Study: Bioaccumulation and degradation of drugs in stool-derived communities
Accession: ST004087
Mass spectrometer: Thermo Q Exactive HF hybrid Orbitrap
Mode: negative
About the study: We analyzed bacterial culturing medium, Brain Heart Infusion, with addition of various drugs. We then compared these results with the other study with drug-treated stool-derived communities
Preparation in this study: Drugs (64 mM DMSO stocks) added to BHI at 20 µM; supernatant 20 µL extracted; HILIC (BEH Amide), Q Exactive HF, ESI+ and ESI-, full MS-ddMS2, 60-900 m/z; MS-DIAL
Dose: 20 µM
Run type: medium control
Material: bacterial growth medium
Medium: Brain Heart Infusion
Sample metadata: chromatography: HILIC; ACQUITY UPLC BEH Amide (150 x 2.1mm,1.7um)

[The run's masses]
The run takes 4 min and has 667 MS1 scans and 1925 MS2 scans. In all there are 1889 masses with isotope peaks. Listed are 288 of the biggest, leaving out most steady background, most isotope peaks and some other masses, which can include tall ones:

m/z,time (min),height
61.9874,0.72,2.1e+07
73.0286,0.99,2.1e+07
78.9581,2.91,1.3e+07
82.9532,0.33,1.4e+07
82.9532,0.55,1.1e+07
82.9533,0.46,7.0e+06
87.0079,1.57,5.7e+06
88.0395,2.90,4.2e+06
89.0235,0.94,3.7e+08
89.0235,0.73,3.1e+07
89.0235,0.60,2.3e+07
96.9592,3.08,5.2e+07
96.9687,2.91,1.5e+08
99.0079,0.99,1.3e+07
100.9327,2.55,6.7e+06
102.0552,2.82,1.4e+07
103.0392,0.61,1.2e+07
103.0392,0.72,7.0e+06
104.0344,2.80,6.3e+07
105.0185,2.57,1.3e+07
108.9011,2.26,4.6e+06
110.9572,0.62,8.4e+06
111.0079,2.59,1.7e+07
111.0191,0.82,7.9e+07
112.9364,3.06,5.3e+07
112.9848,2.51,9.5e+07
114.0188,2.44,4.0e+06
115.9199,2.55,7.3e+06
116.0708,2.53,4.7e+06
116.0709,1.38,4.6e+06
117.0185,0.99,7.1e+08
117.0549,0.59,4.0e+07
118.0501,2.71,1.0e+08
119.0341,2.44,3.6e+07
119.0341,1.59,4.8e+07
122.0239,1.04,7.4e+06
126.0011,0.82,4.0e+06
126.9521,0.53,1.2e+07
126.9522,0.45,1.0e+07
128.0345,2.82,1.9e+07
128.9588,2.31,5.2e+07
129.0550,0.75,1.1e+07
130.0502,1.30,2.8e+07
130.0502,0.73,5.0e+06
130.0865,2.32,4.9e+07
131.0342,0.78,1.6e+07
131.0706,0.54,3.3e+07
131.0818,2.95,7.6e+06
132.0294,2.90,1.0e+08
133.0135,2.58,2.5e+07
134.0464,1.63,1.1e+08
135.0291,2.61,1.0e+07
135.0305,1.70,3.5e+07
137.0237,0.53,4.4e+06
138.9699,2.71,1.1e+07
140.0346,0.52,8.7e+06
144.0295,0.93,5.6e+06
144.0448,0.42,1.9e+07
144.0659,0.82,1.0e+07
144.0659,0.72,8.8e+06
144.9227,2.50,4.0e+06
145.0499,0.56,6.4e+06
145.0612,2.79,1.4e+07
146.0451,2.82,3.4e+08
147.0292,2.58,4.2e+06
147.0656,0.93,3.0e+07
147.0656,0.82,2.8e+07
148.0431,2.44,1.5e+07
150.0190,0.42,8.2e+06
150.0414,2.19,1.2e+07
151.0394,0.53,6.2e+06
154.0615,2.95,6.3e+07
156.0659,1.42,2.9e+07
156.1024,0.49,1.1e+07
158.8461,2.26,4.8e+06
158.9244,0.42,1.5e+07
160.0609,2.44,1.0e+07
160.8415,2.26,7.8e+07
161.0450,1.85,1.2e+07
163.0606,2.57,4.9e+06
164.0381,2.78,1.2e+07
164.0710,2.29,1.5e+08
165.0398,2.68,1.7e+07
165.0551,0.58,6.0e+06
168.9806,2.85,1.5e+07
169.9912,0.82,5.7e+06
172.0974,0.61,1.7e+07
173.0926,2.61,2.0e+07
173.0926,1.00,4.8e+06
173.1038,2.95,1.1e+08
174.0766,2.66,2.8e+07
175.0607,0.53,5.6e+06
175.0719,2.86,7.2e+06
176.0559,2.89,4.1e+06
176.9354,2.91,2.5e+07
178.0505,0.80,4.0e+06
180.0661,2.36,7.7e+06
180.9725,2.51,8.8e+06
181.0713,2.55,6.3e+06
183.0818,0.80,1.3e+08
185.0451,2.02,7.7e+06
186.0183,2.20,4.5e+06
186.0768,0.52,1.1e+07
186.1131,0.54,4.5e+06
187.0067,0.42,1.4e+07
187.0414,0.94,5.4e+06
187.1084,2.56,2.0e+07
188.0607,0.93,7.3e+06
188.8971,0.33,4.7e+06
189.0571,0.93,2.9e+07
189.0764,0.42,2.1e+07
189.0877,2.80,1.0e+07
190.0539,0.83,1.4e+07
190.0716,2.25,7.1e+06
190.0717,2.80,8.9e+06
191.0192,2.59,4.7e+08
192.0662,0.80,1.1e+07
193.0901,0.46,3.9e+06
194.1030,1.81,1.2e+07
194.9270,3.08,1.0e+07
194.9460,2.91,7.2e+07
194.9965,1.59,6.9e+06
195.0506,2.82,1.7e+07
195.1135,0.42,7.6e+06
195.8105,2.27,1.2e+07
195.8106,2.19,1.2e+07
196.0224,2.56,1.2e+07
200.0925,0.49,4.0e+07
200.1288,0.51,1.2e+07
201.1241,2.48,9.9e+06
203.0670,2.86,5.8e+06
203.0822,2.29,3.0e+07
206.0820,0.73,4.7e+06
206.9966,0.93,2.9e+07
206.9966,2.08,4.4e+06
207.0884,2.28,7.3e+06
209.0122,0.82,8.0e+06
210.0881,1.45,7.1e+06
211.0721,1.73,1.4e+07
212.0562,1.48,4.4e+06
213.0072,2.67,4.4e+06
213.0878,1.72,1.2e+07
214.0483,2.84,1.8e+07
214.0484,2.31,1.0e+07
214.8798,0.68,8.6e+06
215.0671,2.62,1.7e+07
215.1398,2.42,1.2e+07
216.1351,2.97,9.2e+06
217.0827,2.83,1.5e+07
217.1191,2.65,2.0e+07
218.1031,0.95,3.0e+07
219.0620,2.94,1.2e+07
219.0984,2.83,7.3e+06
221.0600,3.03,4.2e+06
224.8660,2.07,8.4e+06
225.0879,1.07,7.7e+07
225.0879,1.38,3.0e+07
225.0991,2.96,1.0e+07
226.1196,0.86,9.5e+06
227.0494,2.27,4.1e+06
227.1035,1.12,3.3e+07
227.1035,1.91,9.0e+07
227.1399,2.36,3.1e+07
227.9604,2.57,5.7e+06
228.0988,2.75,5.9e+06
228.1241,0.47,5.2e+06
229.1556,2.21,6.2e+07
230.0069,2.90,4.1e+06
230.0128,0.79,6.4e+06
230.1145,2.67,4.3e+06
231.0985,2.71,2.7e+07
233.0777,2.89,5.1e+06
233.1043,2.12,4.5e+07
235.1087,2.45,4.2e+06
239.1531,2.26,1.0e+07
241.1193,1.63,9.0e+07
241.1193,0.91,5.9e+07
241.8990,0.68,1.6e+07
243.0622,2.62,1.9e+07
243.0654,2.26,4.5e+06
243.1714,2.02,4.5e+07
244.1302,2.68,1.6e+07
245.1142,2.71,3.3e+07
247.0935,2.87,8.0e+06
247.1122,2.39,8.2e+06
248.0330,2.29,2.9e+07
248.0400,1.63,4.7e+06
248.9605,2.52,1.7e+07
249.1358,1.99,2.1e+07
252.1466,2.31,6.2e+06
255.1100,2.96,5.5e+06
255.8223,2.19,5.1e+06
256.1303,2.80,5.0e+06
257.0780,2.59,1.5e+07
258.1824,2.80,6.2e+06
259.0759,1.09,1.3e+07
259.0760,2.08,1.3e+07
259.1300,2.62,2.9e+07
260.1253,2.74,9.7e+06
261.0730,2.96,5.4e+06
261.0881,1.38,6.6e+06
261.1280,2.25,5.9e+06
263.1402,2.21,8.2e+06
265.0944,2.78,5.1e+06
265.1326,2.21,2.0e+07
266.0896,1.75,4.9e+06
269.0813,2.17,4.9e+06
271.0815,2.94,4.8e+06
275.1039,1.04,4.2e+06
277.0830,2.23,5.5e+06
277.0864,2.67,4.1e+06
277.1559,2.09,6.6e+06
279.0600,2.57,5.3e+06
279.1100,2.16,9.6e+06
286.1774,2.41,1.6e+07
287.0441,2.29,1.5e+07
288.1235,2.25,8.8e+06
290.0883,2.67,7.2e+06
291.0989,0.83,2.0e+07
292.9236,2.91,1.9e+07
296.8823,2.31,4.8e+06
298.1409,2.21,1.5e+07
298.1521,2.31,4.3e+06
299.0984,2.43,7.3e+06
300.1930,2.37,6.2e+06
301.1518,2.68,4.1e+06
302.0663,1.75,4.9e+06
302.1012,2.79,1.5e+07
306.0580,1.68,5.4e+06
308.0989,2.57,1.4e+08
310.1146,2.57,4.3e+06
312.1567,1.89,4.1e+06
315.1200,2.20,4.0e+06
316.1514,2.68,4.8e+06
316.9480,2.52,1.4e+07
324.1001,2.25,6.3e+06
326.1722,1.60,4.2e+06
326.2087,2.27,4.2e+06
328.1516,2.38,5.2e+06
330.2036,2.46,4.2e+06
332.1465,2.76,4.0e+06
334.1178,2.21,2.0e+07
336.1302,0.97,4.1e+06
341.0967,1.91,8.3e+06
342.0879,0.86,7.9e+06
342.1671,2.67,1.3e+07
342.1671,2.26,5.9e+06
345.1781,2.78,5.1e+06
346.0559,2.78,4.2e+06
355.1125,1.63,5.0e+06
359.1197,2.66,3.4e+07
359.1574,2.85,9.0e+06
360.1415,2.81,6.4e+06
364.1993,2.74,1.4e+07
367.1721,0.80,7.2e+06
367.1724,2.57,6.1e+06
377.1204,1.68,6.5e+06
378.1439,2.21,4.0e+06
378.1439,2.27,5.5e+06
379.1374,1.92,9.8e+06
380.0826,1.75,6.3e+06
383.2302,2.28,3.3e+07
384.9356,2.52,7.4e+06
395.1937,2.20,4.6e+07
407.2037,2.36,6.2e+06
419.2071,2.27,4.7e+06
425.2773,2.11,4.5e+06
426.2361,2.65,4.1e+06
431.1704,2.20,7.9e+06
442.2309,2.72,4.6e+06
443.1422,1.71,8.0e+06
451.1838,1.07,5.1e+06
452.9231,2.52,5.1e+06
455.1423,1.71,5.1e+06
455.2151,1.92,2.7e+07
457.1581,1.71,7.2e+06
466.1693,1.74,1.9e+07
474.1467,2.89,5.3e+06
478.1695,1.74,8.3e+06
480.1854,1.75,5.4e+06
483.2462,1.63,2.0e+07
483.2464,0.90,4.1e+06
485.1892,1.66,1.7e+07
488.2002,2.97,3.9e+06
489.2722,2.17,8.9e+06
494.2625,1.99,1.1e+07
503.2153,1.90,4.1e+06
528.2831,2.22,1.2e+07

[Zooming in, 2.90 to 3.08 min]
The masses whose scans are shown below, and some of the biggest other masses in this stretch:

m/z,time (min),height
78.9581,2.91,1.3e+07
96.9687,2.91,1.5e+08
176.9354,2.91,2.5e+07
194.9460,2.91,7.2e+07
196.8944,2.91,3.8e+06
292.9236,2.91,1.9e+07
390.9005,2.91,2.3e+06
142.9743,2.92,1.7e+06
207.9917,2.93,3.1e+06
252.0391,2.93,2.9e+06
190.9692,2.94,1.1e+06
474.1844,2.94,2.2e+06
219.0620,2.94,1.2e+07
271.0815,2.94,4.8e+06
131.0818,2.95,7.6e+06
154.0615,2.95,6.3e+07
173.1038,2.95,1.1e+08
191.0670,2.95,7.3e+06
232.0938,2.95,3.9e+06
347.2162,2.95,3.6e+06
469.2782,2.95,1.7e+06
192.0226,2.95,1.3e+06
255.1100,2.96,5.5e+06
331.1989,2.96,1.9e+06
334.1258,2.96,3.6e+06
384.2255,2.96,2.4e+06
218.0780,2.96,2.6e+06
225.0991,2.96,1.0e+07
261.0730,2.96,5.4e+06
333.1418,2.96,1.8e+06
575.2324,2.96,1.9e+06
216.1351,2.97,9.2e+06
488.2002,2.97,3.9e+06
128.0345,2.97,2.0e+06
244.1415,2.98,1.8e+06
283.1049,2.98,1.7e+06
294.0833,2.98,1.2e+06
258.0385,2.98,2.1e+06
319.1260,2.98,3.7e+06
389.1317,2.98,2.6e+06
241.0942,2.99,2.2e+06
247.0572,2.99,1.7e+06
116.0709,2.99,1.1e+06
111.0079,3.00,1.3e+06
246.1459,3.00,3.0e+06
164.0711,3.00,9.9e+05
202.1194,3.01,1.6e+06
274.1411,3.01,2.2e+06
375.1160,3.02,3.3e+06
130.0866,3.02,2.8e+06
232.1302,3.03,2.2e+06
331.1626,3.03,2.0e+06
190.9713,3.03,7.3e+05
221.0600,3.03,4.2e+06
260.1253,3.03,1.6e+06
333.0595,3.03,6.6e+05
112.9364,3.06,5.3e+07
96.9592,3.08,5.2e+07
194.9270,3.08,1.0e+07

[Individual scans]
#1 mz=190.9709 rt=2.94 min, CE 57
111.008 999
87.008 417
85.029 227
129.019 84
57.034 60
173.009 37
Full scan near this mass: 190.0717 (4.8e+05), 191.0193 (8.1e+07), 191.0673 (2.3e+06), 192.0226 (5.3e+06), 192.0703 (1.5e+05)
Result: No confident formula. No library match. The spectrum may be mixed.

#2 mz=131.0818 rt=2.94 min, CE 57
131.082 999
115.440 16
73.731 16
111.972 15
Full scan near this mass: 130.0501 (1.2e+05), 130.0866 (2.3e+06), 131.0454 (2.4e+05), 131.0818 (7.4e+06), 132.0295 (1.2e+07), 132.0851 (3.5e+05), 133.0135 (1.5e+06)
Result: Ion formula C5H11N2O2-; adduct and structure open. A better scan would help confirm this.

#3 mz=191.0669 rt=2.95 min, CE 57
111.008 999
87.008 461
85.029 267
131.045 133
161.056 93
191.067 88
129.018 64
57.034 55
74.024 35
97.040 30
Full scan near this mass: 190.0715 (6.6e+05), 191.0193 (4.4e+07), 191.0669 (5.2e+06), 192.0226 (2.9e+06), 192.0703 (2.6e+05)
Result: Tentative composition C6H11N2O5-. (p = 0.80) The spectrum may be mixed.

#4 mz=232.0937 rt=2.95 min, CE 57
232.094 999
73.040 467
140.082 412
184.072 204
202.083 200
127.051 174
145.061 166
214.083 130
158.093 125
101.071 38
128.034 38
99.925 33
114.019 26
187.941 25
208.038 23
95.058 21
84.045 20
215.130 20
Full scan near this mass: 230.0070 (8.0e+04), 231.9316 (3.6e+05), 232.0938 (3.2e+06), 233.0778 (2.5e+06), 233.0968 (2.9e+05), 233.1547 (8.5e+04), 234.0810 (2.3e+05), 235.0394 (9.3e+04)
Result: Losses from the precursor: H2O to 214.083, CH2O to 202.083, C2H2O3 to 158.093. [M-H]- of C8H15N3O5; a weak lead is Ser-Gln, NC(=O)CCC(NC(=O)C(N)CO)C(=O)O or something close to it. (p = 0.70) Likely class: Carboxylic acids and derivatives.

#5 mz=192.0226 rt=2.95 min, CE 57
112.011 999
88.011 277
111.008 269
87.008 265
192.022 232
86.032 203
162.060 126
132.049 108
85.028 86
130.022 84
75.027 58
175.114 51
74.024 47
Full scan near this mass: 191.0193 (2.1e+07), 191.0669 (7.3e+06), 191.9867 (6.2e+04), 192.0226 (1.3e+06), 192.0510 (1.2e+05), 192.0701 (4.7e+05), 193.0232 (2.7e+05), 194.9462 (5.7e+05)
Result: Ion formula C6H7O7-; adduct and structure open. The selected precursor is its M+1 isotope peak.

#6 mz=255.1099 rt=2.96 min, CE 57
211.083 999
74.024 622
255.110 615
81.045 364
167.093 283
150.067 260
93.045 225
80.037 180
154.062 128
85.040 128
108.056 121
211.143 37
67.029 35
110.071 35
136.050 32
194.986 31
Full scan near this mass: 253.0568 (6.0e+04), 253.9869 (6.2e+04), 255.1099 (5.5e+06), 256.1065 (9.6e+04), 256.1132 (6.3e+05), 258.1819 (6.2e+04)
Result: Ion formula C10H15N4O4-; adduct and structure open. (p = 1.00) Likely class: Carboxylic acids and derivatives.

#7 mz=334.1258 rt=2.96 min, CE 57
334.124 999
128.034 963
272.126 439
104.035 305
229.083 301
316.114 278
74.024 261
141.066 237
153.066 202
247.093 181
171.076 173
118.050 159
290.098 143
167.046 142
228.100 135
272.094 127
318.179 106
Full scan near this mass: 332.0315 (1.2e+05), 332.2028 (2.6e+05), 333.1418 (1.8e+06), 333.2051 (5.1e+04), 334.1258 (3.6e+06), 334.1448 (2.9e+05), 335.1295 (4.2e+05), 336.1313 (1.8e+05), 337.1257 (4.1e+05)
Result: Losses from the precursor: H2O to 316.114. [M-H]- of C12H21N3O8; a weak lead is Thr-Glu-Ser, CC(O)C(N)C(=O)NC(CCC(=O)O)C(=O)NC(CO)C(=O)O or something close to it. (p = 0.58) Likely class: Polypeptides.

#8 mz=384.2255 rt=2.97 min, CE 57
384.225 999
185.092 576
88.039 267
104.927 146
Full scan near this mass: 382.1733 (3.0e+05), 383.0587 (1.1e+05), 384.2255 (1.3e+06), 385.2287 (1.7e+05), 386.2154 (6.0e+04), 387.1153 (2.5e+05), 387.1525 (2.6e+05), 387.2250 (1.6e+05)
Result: C17H30N5O5-; most likely C17H31N5O5 as [M-H]-. No structure assigned. (p = 0.72)

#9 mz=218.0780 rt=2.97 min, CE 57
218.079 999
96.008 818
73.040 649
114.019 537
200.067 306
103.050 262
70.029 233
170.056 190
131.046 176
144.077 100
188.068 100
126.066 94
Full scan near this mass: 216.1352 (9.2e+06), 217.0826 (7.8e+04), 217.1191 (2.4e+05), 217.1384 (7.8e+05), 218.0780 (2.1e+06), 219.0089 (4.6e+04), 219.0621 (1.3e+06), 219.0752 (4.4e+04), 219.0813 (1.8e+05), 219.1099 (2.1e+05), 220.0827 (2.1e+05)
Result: Losses from the precursor: H2O to 200.067, C2H2O3 to 144.077. [M-H]- of C7H13N3O5; a weak lead is Ser-Asn, NC(=O)CC(NC(=O)C(N)CO)C(=O)O or something close to it. (p = 0.70) Likely class: Carboxylic acids and derivatives.

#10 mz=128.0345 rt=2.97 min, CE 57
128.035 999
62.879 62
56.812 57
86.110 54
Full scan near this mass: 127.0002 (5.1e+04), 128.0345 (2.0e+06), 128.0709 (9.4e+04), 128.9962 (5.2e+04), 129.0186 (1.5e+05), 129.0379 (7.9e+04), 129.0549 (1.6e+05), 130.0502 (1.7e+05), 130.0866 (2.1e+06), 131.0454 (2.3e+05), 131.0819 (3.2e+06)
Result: Ion formula C5H6NO3-; adduct and structure open. A better scan would help confirm this.

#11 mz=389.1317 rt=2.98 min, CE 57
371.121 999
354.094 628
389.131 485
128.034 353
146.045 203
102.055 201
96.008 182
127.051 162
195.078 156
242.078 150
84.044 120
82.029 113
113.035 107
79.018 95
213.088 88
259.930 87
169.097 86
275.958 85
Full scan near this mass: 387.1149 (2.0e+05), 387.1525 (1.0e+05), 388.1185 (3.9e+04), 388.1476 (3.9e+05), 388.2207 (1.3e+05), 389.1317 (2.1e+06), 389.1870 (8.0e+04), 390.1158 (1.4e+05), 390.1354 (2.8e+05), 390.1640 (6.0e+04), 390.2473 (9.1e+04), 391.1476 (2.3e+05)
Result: Losses from the precursor: H2O to 371.121, H2O + NH3 to 354.094. [M-H]- of C14H22N4O9; a weak lead is Asp-Gln-Glu, NC(=O)CCC(NC(=O)C(N)CC(=O)O)C(=O)NC(CCC(=O)O)C(=O)O or something close to it. (p = 0.56) Likely class: Polypeptides.

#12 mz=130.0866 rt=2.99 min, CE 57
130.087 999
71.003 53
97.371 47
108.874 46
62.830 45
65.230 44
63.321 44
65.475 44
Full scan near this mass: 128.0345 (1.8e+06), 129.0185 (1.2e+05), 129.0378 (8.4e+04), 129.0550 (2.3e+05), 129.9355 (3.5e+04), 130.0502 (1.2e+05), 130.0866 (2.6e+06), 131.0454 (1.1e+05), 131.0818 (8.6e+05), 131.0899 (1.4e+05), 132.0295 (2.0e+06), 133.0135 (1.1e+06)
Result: Tentative composition C6H12NO2-. A better scan would help confirm this.

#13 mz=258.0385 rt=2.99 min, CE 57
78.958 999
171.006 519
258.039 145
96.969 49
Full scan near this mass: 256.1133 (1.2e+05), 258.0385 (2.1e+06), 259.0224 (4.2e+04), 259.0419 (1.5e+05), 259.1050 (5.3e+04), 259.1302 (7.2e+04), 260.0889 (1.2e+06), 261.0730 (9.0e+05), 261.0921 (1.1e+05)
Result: [M-H]- of C6H14NO8P; best candidate, uncertain: glycero-3-phosphoserine, NC(COP(=O)(O)OCC(O)CO)C(=O)O. (p = 0.64). Likely class: Glycerophospholipids.
Possible structures for C6H14NO8P [M-H]- (probability): glycero-3-phosphoserine, NC(COP(=O)(O)OCC(O)CO)C(=O)O (0.64); NC(COP(=O)(O)OC(CO)CO)C(=O)O (0.05); not listed (0.31)

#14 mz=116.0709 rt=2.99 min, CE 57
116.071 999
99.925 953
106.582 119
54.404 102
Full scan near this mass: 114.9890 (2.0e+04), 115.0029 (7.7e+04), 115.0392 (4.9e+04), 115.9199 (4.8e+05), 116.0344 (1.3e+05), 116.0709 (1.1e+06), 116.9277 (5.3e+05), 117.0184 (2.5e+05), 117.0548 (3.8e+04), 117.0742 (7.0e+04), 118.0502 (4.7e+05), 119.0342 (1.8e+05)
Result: Tentative composition C5H10NO2-. A better scan would help confirm this.

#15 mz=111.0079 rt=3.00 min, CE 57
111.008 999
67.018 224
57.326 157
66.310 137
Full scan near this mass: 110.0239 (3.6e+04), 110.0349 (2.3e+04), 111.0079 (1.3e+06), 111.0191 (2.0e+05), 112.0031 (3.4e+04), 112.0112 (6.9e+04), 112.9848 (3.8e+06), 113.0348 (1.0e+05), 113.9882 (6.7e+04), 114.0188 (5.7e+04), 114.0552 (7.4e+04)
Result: Losses from the precursor: CO2 to 67.018. Ion formula C5H3O3-; adduct and structure open. A better scan would help confirm this.

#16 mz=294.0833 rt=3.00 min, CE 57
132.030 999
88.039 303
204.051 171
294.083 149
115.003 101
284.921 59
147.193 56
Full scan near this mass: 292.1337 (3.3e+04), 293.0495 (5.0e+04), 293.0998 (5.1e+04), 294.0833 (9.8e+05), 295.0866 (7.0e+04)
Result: Losses from the precursor: C6H10O5 to 132.030. [M-H]- of C10H17NO9; best candidate, uncertain: O=C(O)CC(NCC(=O)C(O)C(O)C(O)CO)C(=O)O. (p = 0.52). Likely class: Carboxylic acids and derivatives.
Possible structures for C10H17NO9 [M-H]- (probability): O=C(O)CC(NCC(=O)C(O)C(O)C(O)CO)C(=O)O (0.52); O=C(O)CC(NCC1(O)OC(CO)C(O)C1O)C(=O)O (0.04); not listed (0.44)

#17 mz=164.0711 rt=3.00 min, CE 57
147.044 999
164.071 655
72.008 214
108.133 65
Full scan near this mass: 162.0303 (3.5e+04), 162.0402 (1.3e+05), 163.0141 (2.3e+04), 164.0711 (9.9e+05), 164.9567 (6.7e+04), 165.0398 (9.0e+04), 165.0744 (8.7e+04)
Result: Losses from the precursor: NH3 to 147.044. [M-H]- of C9H11NO2; best candidate, uncertain: Phenylalanine, NC(Cc1ccccc1)C(=O)O. (p = 0.53). Likely class: Carboxylic acids and derivatives.
Possible structures for C9H11NO2 [M-H]- (probability): Phenylalanine, NC(Cc1ccccc1)C(=O)O (0.53); not listed (0.47)

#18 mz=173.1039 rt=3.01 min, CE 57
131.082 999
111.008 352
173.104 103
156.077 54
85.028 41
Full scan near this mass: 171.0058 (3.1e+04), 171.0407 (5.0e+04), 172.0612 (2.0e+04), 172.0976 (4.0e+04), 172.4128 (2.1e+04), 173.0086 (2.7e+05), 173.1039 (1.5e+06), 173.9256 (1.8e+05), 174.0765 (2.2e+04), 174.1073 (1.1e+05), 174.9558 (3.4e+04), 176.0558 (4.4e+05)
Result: [M-H]- of C6H14N4O2; best candidate, uncertain: Arginine, NC(N)=NCCCC(N)C(=O)O. (p = 0.66). Likely class: Carboxylic acids and derivatives.
Possible structures for C6H14N4O2 [M-H]- (probability): Arginine, NC(N)=NCCCC(N)C(=O)O (0.66); not listed (0.34)

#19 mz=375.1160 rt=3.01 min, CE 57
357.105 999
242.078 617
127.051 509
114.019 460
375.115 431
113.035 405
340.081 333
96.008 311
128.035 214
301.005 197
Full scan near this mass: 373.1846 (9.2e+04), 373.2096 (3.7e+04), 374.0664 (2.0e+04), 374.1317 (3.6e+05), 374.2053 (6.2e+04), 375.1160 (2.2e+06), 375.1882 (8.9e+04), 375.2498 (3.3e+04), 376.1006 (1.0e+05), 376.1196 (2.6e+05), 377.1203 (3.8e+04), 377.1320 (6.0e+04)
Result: Losses from the precursor: H2O to 357.105. [M-H]- of C13H20N4O9; probably Asp-Glu-Asn, NC(=O)CC(NC(=O)C(CCC(=O)O)NC(=O)C(N)CC(=O)O)C(=O)O or a near isomer. (p = 0.73) Likely class: Polypeptides.

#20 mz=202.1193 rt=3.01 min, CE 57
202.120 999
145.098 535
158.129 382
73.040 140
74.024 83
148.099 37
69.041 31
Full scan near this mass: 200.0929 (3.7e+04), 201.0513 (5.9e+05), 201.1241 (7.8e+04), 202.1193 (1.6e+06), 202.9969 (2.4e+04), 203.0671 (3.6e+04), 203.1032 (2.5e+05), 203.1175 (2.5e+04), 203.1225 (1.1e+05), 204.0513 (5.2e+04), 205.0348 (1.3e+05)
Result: Losses from the precursor: CO2 to 158.129. [M-H]- of C8H17N3O3; probably GK dipeptide, NCCCCC(NC(=O)CN)C(=O)O or a near isomer. (p = 0.72) Likely class: Carboxylic acids and derivatives.

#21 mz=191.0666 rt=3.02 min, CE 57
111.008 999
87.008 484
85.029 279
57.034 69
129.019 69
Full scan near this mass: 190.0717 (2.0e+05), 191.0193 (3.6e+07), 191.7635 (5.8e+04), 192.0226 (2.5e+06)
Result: Tentative composition C6H11N2O5-. (p = 0.80) The spectrum may be mixed.

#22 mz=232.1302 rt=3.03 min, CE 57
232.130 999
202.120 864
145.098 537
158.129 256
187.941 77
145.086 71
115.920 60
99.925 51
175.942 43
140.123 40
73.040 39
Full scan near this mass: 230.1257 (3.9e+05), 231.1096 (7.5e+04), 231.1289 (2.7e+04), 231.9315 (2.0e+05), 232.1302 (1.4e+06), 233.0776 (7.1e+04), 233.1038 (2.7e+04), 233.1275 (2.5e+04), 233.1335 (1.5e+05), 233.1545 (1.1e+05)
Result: Losses from the precursor: CH2O to 202.120, C2H2O3 to 158.129. [M-H]- of C9H19N3O4; a weak lead is Seryl-lysine, NCCCCC(NC(=O)C(N)CO)C(=O)O or something close to it. (p = 0.69)

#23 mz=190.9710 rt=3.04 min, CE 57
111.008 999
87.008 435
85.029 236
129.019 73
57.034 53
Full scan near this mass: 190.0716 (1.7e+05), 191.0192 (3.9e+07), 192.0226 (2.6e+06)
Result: No confident formula. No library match. The spectrum may be mixed.

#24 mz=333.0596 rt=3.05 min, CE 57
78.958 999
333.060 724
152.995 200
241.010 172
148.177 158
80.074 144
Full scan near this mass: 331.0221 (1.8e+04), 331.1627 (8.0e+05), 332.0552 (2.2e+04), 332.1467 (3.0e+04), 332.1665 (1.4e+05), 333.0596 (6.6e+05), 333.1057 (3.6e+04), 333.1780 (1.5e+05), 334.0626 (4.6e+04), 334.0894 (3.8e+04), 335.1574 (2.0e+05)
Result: Losses from the precursor: C6H12O6 to 152.995. Tentative composition C9H18O11P-. (p = 0.62).
Possible structures for C9H19O11P [M-H]- (probability): Glycerylphosphoinositol, O=P(O)(OCC(O)CO)OC1C(O)C(O)C(O)C(O)C1O (0.37); not listed (0.63)

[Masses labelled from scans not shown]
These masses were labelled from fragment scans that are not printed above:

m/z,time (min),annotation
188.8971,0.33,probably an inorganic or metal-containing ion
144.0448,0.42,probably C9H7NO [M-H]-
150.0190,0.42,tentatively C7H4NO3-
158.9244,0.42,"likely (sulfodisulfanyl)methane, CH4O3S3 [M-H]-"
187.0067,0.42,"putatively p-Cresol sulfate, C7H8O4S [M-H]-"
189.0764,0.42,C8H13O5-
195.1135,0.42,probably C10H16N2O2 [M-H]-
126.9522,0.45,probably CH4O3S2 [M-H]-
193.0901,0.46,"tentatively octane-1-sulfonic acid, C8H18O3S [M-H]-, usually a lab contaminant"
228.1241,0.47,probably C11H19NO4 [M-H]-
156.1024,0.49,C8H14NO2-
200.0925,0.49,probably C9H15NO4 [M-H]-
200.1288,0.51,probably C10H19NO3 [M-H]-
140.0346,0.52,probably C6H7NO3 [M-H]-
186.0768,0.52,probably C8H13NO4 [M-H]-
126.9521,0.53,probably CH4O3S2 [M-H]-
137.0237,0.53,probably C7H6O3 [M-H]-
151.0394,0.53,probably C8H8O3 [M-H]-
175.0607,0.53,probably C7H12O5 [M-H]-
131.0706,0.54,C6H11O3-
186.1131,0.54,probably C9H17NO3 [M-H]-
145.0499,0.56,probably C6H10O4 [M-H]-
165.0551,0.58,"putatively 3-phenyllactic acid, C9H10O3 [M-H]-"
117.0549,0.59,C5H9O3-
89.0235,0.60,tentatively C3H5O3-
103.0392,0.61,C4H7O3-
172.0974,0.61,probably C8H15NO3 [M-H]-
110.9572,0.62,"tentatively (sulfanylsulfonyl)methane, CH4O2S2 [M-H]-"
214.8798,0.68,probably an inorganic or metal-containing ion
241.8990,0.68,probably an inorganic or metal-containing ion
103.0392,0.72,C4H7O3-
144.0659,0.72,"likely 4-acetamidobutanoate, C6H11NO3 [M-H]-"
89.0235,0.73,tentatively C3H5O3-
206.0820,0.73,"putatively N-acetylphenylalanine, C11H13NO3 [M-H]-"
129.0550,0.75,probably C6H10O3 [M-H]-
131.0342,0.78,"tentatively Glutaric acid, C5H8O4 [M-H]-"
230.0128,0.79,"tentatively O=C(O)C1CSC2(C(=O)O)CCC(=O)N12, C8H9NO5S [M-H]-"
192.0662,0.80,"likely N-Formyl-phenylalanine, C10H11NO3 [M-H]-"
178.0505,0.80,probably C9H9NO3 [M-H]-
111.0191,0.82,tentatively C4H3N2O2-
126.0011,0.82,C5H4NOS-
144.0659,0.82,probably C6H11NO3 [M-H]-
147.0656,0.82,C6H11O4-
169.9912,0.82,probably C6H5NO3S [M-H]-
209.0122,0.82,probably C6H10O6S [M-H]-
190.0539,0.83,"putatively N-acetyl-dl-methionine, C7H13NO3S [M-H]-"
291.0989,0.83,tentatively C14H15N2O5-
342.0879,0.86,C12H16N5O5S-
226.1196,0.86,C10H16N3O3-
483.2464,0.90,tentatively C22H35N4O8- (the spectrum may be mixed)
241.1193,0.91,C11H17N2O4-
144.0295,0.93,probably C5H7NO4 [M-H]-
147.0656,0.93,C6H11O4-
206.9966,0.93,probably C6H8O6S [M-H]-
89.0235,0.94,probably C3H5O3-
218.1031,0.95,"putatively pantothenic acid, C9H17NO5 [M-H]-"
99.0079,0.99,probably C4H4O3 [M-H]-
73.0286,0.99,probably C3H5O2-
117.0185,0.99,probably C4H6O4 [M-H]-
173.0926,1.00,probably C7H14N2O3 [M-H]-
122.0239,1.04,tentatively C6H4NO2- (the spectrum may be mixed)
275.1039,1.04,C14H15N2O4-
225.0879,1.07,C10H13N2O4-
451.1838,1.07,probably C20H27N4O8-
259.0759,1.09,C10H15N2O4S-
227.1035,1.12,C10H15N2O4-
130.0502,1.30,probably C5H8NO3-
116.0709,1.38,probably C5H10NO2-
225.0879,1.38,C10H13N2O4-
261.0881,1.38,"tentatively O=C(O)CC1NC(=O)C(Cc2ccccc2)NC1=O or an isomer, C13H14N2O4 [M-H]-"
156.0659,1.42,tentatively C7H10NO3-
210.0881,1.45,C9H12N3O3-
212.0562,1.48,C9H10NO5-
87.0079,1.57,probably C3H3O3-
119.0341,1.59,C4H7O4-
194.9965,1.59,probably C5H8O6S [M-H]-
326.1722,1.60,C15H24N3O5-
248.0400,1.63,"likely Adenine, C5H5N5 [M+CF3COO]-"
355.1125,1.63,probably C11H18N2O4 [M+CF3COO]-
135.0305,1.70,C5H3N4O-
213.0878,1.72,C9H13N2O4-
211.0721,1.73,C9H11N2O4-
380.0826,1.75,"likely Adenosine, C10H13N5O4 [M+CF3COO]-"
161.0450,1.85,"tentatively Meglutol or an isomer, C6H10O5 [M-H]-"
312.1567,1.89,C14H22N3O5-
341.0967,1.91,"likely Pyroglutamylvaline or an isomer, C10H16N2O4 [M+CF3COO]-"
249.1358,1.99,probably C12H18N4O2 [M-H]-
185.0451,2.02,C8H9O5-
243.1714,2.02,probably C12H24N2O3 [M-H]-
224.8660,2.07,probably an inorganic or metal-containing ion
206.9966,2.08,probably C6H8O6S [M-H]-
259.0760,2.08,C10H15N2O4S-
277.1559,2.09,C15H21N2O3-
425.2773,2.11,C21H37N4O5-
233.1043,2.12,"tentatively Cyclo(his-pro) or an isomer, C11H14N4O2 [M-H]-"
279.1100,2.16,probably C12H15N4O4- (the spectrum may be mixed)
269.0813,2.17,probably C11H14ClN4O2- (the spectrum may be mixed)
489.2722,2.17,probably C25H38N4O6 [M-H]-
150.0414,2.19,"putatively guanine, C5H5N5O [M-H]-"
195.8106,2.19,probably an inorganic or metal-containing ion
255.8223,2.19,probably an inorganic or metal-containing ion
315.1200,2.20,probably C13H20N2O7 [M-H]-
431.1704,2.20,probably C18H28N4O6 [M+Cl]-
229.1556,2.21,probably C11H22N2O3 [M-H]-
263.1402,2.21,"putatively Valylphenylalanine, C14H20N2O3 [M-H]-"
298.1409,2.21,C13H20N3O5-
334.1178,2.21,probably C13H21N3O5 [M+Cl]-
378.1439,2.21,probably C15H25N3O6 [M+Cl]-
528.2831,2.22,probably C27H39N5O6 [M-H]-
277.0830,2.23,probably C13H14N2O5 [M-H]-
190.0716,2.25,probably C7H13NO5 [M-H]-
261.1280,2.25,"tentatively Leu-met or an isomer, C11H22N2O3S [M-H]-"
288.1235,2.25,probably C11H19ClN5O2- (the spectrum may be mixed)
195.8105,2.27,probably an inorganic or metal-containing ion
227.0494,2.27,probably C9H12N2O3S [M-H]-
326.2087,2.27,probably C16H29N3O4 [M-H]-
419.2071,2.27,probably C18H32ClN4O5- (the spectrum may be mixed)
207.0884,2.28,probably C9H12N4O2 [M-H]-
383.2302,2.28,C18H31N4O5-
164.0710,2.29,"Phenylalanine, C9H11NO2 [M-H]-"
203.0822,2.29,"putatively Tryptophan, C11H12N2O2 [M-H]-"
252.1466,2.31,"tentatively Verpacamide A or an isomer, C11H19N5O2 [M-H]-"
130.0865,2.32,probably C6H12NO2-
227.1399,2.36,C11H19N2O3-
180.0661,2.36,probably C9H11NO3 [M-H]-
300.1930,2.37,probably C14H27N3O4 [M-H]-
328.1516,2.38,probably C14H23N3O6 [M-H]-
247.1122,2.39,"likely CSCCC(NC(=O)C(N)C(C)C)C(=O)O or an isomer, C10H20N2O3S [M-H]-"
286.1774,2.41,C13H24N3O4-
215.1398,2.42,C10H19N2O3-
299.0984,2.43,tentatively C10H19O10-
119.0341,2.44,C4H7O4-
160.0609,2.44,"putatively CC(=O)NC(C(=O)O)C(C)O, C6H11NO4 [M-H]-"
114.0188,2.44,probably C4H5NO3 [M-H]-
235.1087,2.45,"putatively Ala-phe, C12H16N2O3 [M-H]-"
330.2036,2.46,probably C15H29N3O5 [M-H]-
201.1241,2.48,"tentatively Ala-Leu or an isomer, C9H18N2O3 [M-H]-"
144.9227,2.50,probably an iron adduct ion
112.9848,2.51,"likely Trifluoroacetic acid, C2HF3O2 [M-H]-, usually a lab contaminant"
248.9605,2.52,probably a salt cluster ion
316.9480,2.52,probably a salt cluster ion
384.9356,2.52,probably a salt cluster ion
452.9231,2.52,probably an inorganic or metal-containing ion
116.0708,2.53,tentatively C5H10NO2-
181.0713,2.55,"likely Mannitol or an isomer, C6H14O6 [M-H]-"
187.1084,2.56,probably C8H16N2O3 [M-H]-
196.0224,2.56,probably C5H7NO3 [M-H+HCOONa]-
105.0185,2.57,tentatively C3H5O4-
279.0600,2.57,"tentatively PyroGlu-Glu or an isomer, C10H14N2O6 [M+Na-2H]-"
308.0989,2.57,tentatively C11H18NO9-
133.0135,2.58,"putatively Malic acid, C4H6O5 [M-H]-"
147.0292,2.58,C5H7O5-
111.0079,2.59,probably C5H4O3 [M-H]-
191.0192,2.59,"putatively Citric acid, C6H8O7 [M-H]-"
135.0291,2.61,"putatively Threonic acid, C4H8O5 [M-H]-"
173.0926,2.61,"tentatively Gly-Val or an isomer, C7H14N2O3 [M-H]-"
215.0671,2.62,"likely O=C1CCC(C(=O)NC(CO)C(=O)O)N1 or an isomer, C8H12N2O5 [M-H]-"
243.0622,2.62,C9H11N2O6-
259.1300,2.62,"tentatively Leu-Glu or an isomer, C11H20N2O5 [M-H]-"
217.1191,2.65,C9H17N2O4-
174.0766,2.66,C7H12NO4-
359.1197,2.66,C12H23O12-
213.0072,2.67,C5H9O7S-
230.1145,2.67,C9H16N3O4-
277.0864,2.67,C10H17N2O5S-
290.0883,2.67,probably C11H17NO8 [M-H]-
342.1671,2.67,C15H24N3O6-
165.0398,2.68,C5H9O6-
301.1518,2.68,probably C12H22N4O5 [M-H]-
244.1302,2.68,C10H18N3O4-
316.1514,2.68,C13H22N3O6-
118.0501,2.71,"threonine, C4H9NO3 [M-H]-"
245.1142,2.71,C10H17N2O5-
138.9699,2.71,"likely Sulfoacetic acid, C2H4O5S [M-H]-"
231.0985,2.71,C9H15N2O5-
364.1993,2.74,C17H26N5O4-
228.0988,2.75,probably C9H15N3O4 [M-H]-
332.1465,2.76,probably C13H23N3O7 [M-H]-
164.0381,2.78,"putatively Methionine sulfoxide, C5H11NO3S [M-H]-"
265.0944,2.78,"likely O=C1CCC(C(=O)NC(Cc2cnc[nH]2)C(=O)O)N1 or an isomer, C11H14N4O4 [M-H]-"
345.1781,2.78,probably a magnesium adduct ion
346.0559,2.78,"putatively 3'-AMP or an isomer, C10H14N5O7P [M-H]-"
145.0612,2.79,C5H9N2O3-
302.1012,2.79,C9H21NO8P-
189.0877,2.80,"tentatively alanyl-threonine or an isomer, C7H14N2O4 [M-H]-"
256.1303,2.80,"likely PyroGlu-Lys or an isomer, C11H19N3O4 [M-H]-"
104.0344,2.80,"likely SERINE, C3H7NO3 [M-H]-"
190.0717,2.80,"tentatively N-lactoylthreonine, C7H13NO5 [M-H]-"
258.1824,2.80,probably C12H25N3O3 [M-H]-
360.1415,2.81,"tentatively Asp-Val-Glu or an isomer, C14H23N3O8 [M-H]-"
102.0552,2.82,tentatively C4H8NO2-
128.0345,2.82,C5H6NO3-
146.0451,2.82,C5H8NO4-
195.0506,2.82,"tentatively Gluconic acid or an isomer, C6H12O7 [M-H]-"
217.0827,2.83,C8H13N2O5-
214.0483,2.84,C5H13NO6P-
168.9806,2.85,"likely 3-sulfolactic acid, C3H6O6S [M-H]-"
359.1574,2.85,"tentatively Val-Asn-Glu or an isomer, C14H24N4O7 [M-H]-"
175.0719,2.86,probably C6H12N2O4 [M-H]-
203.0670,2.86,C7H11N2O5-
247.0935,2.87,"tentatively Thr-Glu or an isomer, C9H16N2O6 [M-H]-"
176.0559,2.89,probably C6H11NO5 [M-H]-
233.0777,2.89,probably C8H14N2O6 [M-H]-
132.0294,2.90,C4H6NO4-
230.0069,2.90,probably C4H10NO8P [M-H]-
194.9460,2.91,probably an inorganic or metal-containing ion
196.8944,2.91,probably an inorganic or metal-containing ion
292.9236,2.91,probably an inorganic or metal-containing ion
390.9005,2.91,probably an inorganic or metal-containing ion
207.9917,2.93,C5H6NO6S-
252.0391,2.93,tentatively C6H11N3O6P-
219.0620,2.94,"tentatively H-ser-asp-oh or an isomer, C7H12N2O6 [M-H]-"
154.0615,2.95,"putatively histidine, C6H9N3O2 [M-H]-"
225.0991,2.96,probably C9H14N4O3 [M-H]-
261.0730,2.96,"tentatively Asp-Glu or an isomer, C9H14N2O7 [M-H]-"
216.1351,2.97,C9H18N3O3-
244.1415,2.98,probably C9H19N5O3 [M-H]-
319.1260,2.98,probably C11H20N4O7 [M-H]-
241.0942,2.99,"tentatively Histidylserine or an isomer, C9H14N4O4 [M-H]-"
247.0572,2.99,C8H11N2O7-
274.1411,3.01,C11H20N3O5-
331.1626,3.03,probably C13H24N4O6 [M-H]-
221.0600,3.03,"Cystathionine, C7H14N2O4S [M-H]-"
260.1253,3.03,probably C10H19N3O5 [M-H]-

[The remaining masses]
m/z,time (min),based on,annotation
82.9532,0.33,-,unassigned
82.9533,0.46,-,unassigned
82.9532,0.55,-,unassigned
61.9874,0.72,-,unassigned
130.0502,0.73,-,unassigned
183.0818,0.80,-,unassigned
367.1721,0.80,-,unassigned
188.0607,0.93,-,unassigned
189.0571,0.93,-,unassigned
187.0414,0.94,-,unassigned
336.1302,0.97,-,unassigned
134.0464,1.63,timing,probably [M-H]- of the molecule that gives 248.0400 (likely Adenine)
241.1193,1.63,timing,probably [M-H]- of the molecule that gives 355.1125 (C11H18N2O4)
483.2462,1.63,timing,probably [2M-H]- of the molecule that gives 355.1125 (C11H18N2O4)
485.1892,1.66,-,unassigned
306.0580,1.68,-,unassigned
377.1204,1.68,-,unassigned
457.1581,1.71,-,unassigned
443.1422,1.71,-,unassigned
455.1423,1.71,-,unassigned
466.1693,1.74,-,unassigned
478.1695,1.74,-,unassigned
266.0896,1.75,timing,probably [M-H]- of the molecule that gives 380.0826 (likely Adenosine)
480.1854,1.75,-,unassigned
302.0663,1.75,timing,probably [M+Cl]- of the molecule that gives 380.0826 (likely Adenosine)
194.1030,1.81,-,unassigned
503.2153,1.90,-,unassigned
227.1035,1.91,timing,probably [M-H]- of the molecule that gives 341.0967 (likely Pyroglutamylvaline or an isomer)
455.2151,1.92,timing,probably [2M-H]- of the molecule that gives 341.0967 (likely Pyroglutamylvaline or an isomer)
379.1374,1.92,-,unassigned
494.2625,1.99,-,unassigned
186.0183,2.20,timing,probably [M+Cl]- of the molecule that gives 150.0414 (putatively guanine)
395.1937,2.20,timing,probably [M-H]- of the molecule that gives 431.1704 (C18H28N4O6)
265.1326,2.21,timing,probably [M+Cl]- of the molecule that gives 229.1556 (C11H22N2O3)
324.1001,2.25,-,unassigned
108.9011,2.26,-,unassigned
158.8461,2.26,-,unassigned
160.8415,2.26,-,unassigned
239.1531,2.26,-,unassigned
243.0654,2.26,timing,probably [M+Cl]- of the molecule that gives 207.0884 (C9H12N4O2)
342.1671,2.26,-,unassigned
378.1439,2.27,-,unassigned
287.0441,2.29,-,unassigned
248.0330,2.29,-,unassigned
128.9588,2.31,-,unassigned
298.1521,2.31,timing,probably [M+HCOO]- of the molecule that gives 252.1466 (tentatively Verpacamide A or an isomer)
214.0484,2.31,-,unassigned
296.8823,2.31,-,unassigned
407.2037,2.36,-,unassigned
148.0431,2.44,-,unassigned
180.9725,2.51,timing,"probably [M-H+HCOONa]- of the molecule that gives 112.9848 (likely Trifluoroacetic acid), usually a lab contaminant"
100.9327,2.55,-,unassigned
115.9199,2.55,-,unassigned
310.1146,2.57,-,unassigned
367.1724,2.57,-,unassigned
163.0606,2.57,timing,probably [M-H-H2O]- of the molecule that gives 181.0713 (likely Mannitol or an isomer)
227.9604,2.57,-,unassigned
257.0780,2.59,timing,probably [M-H]- of the molecule that gives 279.0600 (tentatively PyroGlu-Glu or an isomer)
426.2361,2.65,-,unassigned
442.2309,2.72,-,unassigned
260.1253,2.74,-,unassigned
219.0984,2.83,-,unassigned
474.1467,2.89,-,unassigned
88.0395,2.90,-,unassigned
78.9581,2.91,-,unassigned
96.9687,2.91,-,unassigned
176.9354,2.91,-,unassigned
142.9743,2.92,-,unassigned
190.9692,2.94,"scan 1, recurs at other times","unassigned (perhaps background, or a peak's tail)"
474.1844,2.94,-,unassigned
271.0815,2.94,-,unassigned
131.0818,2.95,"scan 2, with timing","C5H11N2O2-, probably an in-source fragment of the molecule that gives 173.1038 (tentatively Arginine)"
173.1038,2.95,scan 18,"tentatively Arginine, C6H14N4O2 [M-H]-"
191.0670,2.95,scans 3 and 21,tentatively C6H11N2O5- (the spectrum may be mixed)
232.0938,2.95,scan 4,"tentatively Ser-Gln or an isomer, C8H15N3O5 [M-H]-"
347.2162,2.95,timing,probably [2M-H]- of the molecule that gives 173.1038 (tentatively Arginine)
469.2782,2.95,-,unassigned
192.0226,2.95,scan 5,perhaps an isotope peak of C6H7O7-
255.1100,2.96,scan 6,C10H15N4O4-
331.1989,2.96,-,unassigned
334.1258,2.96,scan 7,"tentatively Thr-Glu-Ser or an isomer, C12H21N3O8 [M-H]-"
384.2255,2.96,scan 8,probably C17H31N5O5 [M-H]-
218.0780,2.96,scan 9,"tentatively Ser-Asn or an isomer, C7H13N3O5 [M-H]-"
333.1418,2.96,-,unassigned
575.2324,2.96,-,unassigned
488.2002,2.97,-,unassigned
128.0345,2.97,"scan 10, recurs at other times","probably C5H6NO3- (perhaps background, or a peak's tail)"
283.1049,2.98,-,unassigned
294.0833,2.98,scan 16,"tentatively O=C(O)CC(NCC(=O)C(O)C(O)C(O)CO)C(=O)O, C10H17NO9 [M-H]-"
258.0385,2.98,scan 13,"tentatively glycero-3-phosphoserine, C6H14NO8P [M-H]-"
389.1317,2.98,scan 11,"tentatively Asp-Gln-Glu or an isomer, C14H22N4O9 [M-H]-"
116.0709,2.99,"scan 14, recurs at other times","tentatively C5H10NO2- (perhaps background, or a peak's tail)"
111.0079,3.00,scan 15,probably C5H3O3-
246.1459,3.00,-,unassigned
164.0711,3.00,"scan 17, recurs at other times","tentatively Phenylalanine, C9H11NO2 [M-H]- (perhaps background, or a peak's tail)"
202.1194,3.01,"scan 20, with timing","likely GK dipeptide or an isomer, C8H17N3O3 [M-H]-, though it may just be an in-source fragment of the molecule that gives 232.1302 (tentatively Seryl-lysine or an isomer)"
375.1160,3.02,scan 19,"likely Asp-Glu-Asn or an isomer, C13H20N4O9 [M-H]-"
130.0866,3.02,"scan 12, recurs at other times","tentatively C6H12NO2- (perhaps background, or a peak's tail)"
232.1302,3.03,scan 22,"tentatively Seryl-lysine or an isomer, C9H19N3O4 [M-H]-"
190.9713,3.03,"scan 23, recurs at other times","unassigned (perhaps background, or a peak's tail)"
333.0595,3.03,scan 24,tentatively C9H18O11P-
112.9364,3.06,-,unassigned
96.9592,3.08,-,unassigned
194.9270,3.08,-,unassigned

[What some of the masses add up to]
- At 1.63 min, 2 masses probably come from one molecule, likely Adenine (C5H5N5): 248.0400 [M+CF3COO]- and 134.0464 [M-H]-.
- At 1.63 min, 3 masses probably come from one molecule, C11H18N2O4: 355.1125 [M+CF3COO]-, 241.1193 [M-H]- and 483.2462 [2M-H]-.
- At 1.75 min, 3 masses probably come from one molecule, likely Adenosine (C10H13N5O4): 380.0826 [M+CF3COO]-, 266.0896 [M-H]- and 302.0663 [M+Cl]-.
- At 1.91 min, 3 masses probably come from one molecule, likely Pyroglutamylvaline or an isomer (C10H16N2O4): 341.0967 [M+CF3COO]-, 227.1035 [M-H]- and 455.2151 [2M-H]-.
- At 2.19 min, 2 masses probably come from one molecule, putatively guanine (C5H5N5O): 150.0414 [M-H]- and 186.0183 [M+Cl]-.
- At 2.20 min, 2 masses probably come from one molecule, C18H28N4O6: 431.1704 [M+Cl]- and 395.1937 [M-H]-.
- At 2.21 min, 2 masses probably come from one molecule, C11H22N2O3: 229.1556 [M-H]- and 265.1326 [M+Cl]-.
- At 2.28 min, 2 masses probably come from one molecule, C9H12N4O2: 207.0884 [M-H]- and 243.0654 [M+Cl]-.
- At 2.31 min, 2 masses probably come from one molecule, tentatively Verpacamide A or an isomer (C11H19N5O2): 252.1466 [M-H]- and 298.1521 [M+HCOO]-.
- At 2.51 min, 2 masses probably come from one molecule, likely Trifluoroacetic acid (C2HF3O2), usually a lab contaminant: 112.9848 [M-H]- and 180.9725 [M-H+HCOONa]-.
- At 2.55 min, 2 masses probably come from one molecule, likely Mannitol or an isomer (C6H14O6): 181.0713 [M-H]- and 163.0606 [M-H-H2O]-.
- At 2.57 min, 2 masses probably come from one molecule, tentatively PyroGlu-Glu or an isomer (C10H14N2O6): 279.0600 [M+Na-2H]- and 257.0780 [M-H]-.
- At 2.95 min, 3 masses probably come from one molecule, tentatively Arginine (C6H14N4O2): 173.1038 [M-H]-, 347.2162 [2M-H]- and 131.0818 fragment.